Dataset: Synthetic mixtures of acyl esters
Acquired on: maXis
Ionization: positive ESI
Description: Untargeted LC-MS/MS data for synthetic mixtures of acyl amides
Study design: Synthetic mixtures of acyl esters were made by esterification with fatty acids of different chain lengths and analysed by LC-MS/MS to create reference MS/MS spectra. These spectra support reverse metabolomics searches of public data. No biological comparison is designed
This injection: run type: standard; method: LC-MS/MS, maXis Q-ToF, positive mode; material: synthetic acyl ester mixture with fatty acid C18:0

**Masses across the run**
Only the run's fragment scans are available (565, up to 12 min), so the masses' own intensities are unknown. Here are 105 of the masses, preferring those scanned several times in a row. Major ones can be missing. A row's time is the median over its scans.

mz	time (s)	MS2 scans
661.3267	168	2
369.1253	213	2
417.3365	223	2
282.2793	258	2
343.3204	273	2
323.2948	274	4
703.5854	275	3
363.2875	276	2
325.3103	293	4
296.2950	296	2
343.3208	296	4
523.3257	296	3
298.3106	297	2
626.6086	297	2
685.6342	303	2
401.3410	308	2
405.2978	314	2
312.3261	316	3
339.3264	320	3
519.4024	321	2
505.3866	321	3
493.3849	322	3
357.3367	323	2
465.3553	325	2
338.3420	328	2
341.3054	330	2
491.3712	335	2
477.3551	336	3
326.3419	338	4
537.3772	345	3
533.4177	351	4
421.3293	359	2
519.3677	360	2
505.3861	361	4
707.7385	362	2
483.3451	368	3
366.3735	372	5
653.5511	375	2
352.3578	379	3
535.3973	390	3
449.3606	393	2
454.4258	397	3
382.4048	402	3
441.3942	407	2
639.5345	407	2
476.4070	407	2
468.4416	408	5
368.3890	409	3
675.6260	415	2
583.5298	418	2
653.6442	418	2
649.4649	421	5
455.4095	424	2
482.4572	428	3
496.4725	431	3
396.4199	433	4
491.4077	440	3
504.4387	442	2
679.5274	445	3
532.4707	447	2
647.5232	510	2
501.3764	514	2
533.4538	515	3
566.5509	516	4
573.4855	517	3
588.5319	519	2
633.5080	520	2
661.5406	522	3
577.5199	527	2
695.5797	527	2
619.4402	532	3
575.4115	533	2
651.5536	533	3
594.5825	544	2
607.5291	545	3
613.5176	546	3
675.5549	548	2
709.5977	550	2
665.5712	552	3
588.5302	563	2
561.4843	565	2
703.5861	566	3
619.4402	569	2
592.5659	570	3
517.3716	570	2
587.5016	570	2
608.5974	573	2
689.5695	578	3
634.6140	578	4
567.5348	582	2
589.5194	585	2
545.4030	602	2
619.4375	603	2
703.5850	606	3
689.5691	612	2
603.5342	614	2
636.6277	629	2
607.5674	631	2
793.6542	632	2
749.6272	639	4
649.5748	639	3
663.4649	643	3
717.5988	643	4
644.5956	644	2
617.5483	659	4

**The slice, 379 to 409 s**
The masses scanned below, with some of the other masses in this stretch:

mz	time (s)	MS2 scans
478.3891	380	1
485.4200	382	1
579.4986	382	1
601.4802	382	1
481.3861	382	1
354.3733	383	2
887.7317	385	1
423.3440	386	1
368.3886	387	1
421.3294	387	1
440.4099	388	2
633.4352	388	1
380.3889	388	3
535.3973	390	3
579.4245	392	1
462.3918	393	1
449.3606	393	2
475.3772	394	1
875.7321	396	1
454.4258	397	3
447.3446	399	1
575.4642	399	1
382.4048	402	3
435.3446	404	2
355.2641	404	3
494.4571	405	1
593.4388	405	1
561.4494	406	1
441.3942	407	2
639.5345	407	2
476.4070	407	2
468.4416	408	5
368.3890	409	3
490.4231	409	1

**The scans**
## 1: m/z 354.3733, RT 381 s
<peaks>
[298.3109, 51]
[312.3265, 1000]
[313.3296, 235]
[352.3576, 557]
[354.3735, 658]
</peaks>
Ion C23H48NO+, likely [M+H]+ of C23H47NO; structure open. (p = 0.89).
Peak assignments: 354.3735: precursor; 312.3265: C20H42NO+ loss of C3H6; 298.3109: C19H40NO+ loss of C4H8

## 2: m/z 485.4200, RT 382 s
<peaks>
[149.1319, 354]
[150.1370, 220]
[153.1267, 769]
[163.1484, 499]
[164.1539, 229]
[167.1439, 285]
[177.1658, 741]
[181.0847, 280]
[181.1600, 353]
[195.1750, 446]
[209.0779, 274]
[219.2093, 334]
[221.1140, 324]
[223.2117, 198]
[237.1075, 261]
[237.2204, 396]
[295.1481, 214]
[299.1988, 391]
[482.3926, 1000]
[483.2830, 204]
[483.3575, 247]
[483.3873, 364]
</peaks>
Best ion formula, uncertain: C29H57O5+.

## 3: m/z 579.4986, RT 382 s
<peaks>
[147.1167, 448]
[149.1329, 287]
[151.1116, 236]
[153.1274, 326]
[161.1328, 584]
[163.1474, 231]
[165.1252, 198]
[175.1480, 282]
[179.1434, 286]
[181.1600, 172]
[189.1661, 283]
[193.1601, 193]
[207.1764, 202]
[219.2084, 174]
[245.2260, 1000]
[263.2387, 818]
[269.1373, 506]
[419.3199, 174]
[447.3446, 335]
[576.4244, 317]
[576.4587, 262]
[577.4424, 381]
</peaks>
[M+H]+ of C36H66O5; a weak lead is CCCCCCC(O)CC=CCCCCCCCC(=O)OC(CC=CCCCCCCCC(=O)O)CCCCCC or something close to it. (p = 0.52).
Peak assignments: 269.1373: C14H21O5+; 245.2260: C18H29+; 179.1434: C12H19O+; 175.1480: C13H19+; 163.1474: C12H19+; 161.1328: C12H17+; 153.1274: C10H17O+; 151.1116: C10H15O+; 149.1329: C11H17+; 147.1167: C11H15+
Candidates for C36H66O5 [M+H]+, with the chance of each: CCCCCCC(O)CC=CCCCCCCCC(=O)OC(CC=CCCCCCCCC(=O)O)CCCCCC (0.10); CCCCCCC(CC=CCCCCCCCC(=O)O)OC(CC=CCCCCCCCC(=O)O)CCCCCC (0.07); CCCCCC=CCC(CCCCCCCCC(=O)O)OC(CC=CCCCCC)CCCCCCCCC(=O)O (0.05); 10-[(Z)-10-hydroxyoctadec-12-enoyl]oxyoctadec-12-enoic acid, CCCCCC=CCC(O)CCCCCCCCC(=O)OC(CC=CCCCCC)CCCCCCCCC(=O)O (0.04); CCCCCC=CCCC(CCCCCCCC(=O)O)OC(CCC=CCCCCC)CCCCCCCC(=O)O (0.03); none of these (0.71)

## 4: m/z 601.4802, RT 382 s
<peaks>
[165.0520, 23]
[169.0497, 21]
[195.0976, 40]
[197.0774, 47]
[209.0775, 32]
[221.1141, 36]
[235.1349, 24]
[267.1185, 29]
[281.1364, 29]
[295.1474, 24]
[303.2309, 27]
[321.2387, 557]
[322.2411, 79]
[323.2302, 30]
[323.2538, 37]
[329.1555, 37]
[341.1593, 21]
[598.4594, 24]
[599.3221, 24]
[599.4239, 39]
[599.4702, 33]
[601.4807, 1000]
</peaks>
Appears at about the same time as scan 3, and together they fit one molecule, C36H66O5, as [M+H]+ there and [M+Na]+ here. So this ion is probably C36H66NaO5+.
Peak assignments: 601.4807: precursor; 321.2387: C18H34NaO3+; 303.2309: C20H31O2+; 281.1364: C13H22NaO5+; 221.1141: C11H18NaO3+; 209.0775: C9H14NaO4+; 197.0774: C8H14NaO4+; 165.0520: C7H10NaO3+

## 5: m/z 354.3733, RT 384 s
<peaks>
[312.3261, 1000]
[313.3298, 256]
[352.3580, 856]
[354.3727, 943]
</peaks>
Ion C23H48NO+, likely [M+H]+ of C23H47NO; structure open.

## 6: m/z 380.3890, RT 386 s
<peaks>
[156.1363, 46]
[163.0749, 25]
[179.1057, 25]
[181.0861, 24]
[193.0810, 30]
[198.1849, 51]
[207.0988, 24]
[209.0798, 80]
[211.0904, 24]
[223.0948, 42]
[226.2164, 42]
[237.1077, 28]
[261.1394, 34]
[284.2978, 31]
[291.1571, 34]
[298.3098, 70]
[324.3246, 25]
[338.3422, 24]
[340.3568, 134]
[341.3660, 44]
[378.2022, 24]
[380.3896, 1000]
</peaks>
Ion C25H50NO+, likely [M+H]+ of C25H49NO; structure open.

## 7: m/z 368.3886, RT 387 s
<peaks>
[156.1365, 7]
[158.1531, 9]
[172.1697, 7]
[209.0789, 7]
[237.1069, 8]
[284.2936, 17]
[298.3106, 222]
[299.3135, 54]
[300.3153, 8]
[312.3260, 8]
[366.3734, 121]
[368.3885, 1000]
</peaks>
Ion C24H50NO+, likely [M+H]+ of C24H49NO; structure open. (p = 0.94).
Peak assignments: 368.3885: precursor; 298.3106: C19H40NO+ loss of C5H10; 284.2936: C18H38NO+ loss of C6H12; 158.1531: C9H20NO+
Candidates for C24H49NO [M+H]+, with the chance of each: amylamine-C19:0, CCCCCCCCCCCCCCCCCCC(=O)NCCCCC (0.13); CCCCCCCCCCCCCCCCCCC(=O)NCCC(C)C (in silico) (0.04); CCCCCCCCCCCCCCCCCCC(=O)NCC(C)CC (in silico) (0.03); none of these (0.80)

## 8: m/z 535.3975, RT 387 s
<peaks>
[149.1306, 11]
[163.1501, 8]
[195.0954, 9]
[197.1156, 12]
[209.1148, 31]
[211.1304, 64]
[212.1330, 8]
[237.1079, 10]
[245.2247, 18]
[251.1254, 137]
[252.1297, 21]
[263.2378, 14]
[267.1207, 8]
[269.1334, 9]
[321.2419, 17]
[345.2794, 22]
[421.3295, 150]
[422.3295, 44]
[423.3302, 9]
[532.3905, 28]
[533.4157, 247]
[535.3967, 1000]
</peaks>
Best ion formula, uncertain: C30H56NaO6+. (p = 0.68).
Peak assignments: 535.3967: precursor; 321.2419: C20H33O3+; 263.2378: C18H31O+; 251.1254: C12H20NaO4+; 211.1304: C10H20NaO3+; 209.1148: C10H18NaO3+; 197.1156: C9H18NaO3+

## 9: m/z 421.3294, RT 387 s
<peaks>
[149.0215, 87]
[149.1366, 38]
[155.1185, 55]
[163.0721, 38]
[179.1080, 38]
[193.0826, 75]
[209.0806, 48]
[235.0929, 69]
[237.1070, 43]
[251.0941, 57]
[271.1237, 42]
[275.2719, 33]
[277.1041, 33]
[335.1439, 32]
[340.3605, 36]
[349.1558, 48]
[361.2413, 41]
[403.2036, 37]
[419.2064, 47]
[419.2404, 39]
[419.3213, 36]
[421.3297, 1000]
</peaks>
Best ion formula, uncertain: C24H46NaO4+. This ion alone may not settle the call.

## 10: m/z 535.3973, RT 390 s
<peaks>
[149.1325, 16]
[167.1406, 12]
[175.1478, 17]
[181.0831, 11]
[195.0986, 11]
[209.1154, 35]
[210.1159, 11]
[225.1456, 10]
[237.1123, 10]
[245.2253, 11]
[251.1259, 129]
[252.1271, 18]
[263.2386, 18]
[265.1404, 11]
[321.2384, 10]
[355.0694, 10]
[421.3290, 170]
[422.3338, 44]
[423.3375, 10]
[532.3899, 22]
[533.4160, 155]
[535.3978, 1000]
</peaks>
Best ion formula, uncertain: C30H56NaO6+. (p = 0.68).
Peak assignments: 535.3978: precursor; 321.2384: C18H34NaO3+; 265.1404: C13H22NaO4+; 251.1259: C12H20NaO4+; 245.2253: C18H29+; 237.1123: C13H17O4+; 225.1456: C11H22NaO3+; 209.1154: C10H18NaO3+; 195.0986: C9H16NaO3+; 181.0831: C8H14NaO3+; 175.1478: C13H19+; 167.1406: C9H20NaO+; 149.1325: C11H17+

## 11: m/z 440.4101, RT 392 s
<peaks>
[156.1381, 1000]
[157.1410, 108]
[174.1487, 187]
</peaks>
Ion C27H54NO3+, likely [M+H]+ of C27H53NO3; structure open. (p = 0.97).
Peak assignments: 174.1487: C9H20NO2+; 156.1381: C9H18NO+

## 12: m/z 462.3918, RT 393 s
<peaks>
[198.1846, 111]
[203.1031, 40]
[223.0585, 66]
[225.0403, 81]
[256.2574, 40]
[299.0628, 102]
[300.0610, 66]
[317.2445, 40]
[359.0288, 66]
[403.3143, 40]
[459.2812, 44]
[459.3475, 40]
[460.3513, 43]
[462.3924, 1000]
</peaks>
Composition C27H53NNaO3+; not identified further. This ion alone may not settle the call.

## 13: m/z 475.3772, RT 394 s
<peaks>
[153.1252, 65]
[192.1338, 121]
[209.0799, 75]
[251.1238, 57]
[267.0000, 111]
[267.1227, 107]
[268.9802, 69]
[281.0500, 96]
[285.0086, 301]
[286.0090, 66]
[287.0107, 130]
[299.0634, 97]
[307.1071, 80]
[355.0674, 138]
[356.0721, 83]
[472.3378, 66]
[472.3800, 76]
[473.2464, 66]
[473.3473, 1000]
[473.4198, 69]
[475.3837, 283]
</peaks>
Best ion formula, uncertain: C28H52NaO4+. This ion alone may not settle the call. Much of the strong signal is not assigned to this ion.

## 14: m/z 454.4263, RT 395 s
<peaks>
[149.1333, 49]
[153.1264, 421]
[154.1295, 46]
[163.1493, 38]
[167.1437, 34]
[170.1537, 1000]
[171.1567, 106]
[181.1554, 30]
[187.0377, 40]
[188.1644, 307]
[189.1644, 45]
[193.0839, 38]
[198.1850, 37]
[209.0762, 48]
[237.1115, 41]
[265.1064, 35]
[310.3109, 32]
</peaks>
Ion C28H56NO3+, likely [M+H]+ of C28H55NO3; structure open. (p = 0.89). Likely class: Fatty Acyls. A better scan would help confirm this.
Peak assignments: 189.1644: C14H21+; 188.1644: C10H22NO2+; 170.1537: C10H20NO+; 153.1264: C10H17O+; 149.1333: C11H17+
Candidates for C28H55NO3 [M+H]+, with the chance of each: 12-(hexadecanoylamino)dodecanoic acid, CCCCCCCCCCCCCCCC(=O)NCCCCCCCCCCCC(=O)O (0.12); none of these (0.88)

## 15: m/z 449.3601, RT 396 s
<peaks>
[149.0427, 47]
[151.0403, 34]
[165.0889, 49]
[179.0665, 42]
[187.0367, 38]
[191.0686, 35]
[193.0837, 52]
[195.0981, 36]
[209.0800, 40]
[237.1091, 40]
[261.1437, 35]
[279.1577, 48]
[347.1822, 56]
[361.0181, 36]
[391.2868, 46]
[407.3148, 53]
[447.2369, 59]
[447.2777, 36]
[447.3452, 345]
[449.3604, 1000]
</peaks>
Composition C26H50NaO4+; not identified further. This ion alone may not settle the call.

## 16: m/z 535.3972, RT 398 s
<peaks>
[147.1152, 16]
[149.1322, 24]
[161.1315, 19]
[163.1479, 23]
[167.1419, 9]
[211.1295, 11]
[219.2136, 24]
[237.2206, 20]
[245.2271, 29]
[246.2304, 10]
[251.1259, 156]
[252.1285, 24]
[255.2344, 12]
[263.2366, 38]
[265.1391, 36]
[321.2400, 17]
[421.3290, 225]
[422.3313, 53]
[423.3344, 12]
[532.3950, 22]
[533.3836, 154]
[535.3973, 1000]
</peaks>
Best ion formula, uncertain: C30H56NaO6+. (p = 0.57).
Peak assignments: 535.3973: precursor; 321.2400: C18H34NaO3+; 263.2366: C18H31O+; 251.1259: C12H20NaO4+; 245.2271: C18H29+; 237.2206: C16H29O+; 211.1295: C10H20NaO3+; 163.1479: C12H19+; 161.1315: C12H17+; 149.1322: C11H17+

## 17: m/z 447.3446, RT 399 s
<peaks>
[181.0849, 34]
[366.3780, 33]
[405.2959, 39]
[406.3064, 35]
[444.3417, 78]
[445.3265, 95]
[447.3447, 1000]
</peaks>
Likely siloxane background ion. A better scan would help confirm this. (p = 0.93)

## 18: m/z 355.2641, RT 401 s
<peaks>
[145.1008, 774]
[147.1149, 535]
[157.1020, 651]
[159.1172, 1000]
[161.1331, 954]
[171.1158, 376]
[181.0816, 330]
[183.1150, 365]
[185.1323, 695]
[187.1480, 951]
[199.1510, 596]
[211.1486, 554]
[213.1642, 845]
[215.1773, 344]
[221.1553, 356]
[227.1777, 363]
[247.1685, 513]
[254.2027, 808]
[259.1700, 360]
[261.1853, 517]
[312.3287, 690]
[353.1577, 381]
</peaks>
Composition C24H35O2+; not identified further. (p = 0.92).
Peak assignments: 261.1853: C17H25O2+ loss of C7H10; 259.1700: C17H23O2+ loss of C7H12; 254.2027: C19H26+•; 247.1685: C16H23O2+; 213.1642: C16H21+; 211.1486: C16H19+; 187.1480: C14H19+; 185.1323: C14H17+; 171.1158: C13H15+; 161.1331: C12H17+; 159.1172: C12H15+; 157.1020: C12H13+; 145.1008: C11H13+

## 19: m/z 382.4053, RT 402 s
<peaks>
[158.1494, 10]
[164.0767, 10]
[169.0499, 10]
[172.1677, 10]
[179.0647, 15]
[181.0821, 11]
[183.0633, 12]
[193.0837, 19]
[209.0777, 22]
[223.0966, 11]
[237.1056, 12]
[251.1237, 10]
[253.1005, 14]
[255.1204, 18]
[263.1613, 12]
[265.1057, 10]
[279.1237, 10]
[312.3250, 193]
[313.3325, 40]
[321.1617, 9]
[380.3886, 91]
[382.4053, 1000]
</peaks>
Candidate ion formulas, none certain: C25H52NO+, score 0.42. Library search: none.

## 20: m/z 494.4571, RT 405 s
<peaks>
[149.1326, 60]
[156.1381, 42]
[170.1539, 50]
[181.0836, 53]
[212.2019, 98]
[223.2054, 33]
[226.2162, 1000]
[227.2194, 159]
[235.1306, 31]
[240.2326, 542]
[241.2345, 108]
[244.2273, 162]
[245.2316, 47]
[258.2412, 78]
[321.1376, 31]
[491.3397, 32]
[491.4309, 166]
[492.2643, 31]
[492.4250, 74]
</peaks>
Best ion formula, uncertain: C31H60NO3+. (p = 0.65).
Peak assignments: 244.2273: C14H30NO2+; 240.2326: C15H30NO+; 226.2162: C14H28NO+; 170.1539: C10H20NO+; 156.1381: C9H18NO+; 149.1326: C11H17+

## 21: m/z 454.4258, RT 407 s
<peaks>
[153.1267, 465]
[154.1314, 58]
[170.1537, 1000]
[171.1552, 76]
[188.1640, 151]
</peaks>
Composition C28H56NO3+; not identified further. (p = 0.99).
Peak assignments: 188.1640: C10H22NO2+; 170.1537: C10H20NO+; 153.1267: C10H17O+

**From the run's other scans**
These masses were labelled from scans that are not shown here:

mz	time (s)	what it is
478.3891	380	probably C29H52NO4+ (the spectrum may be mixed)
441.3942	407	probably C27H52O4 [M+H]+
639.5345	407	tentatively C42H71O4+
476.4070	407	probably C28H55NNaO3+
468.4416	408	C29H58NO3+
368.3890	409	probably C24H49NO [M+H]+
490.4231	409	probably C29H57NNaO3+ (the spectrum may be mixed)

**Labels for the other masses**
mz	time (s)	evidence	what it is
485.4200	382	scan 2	tentatively C29H57O5+
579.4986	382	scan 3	tentatively CCCCCCC(O)CC=CCCCCCCCC(=O)OC(CC=CCCCCCCCC(=O)O)CCCCCC or an isomer, C36H66O5 [M+H]+
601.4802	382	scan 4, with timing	probably [M+Na]+ of the molecule that gives 579.4986 (C36H66O5)
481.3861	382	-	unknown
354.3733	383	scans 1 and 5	probably C23H47NO [M+H]+
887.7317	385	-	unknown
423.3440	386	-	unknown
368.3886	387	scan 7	probably C24H49NO [M+H]+
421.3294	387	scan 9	tentatively C24H46NaO4+
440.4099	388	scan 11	probably C27H53NO3 [M+H]+
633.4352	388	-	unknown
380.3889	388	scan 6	probably C25H49NO [M+H]+
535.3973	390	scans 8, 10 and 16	tentatively C30H56NaO6+
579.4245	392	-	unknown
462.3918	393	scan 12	probably C27H53NNaO3+
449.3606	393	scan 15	probably C26H50NaO4+
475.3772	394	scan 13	tentatively C28H52NaO4+ (the spectrum may be mixed)
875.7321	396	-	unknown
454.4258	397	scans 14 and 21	probably C28H55NO3 [M+H]+
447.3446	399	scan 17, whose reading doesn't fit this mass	unknown
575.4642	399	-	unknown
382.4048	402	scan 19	unknown
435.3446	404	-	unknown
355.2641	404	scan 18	C24H35O2+
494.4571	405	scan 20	tentatively C31H60NO3+
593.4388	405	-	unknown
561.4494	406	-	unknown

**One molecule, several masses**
- At 382 s, 2 masses probably come from one molecule, tentatively CCCCCCC(O)CC=CCCCCCCCC(=O)OC(CC=CCCCCCCCC(=O)O)CCCCCC or an isomer (C36H66O5): 579.4986 [M+H]+ and 601.4802 [M+Na]+.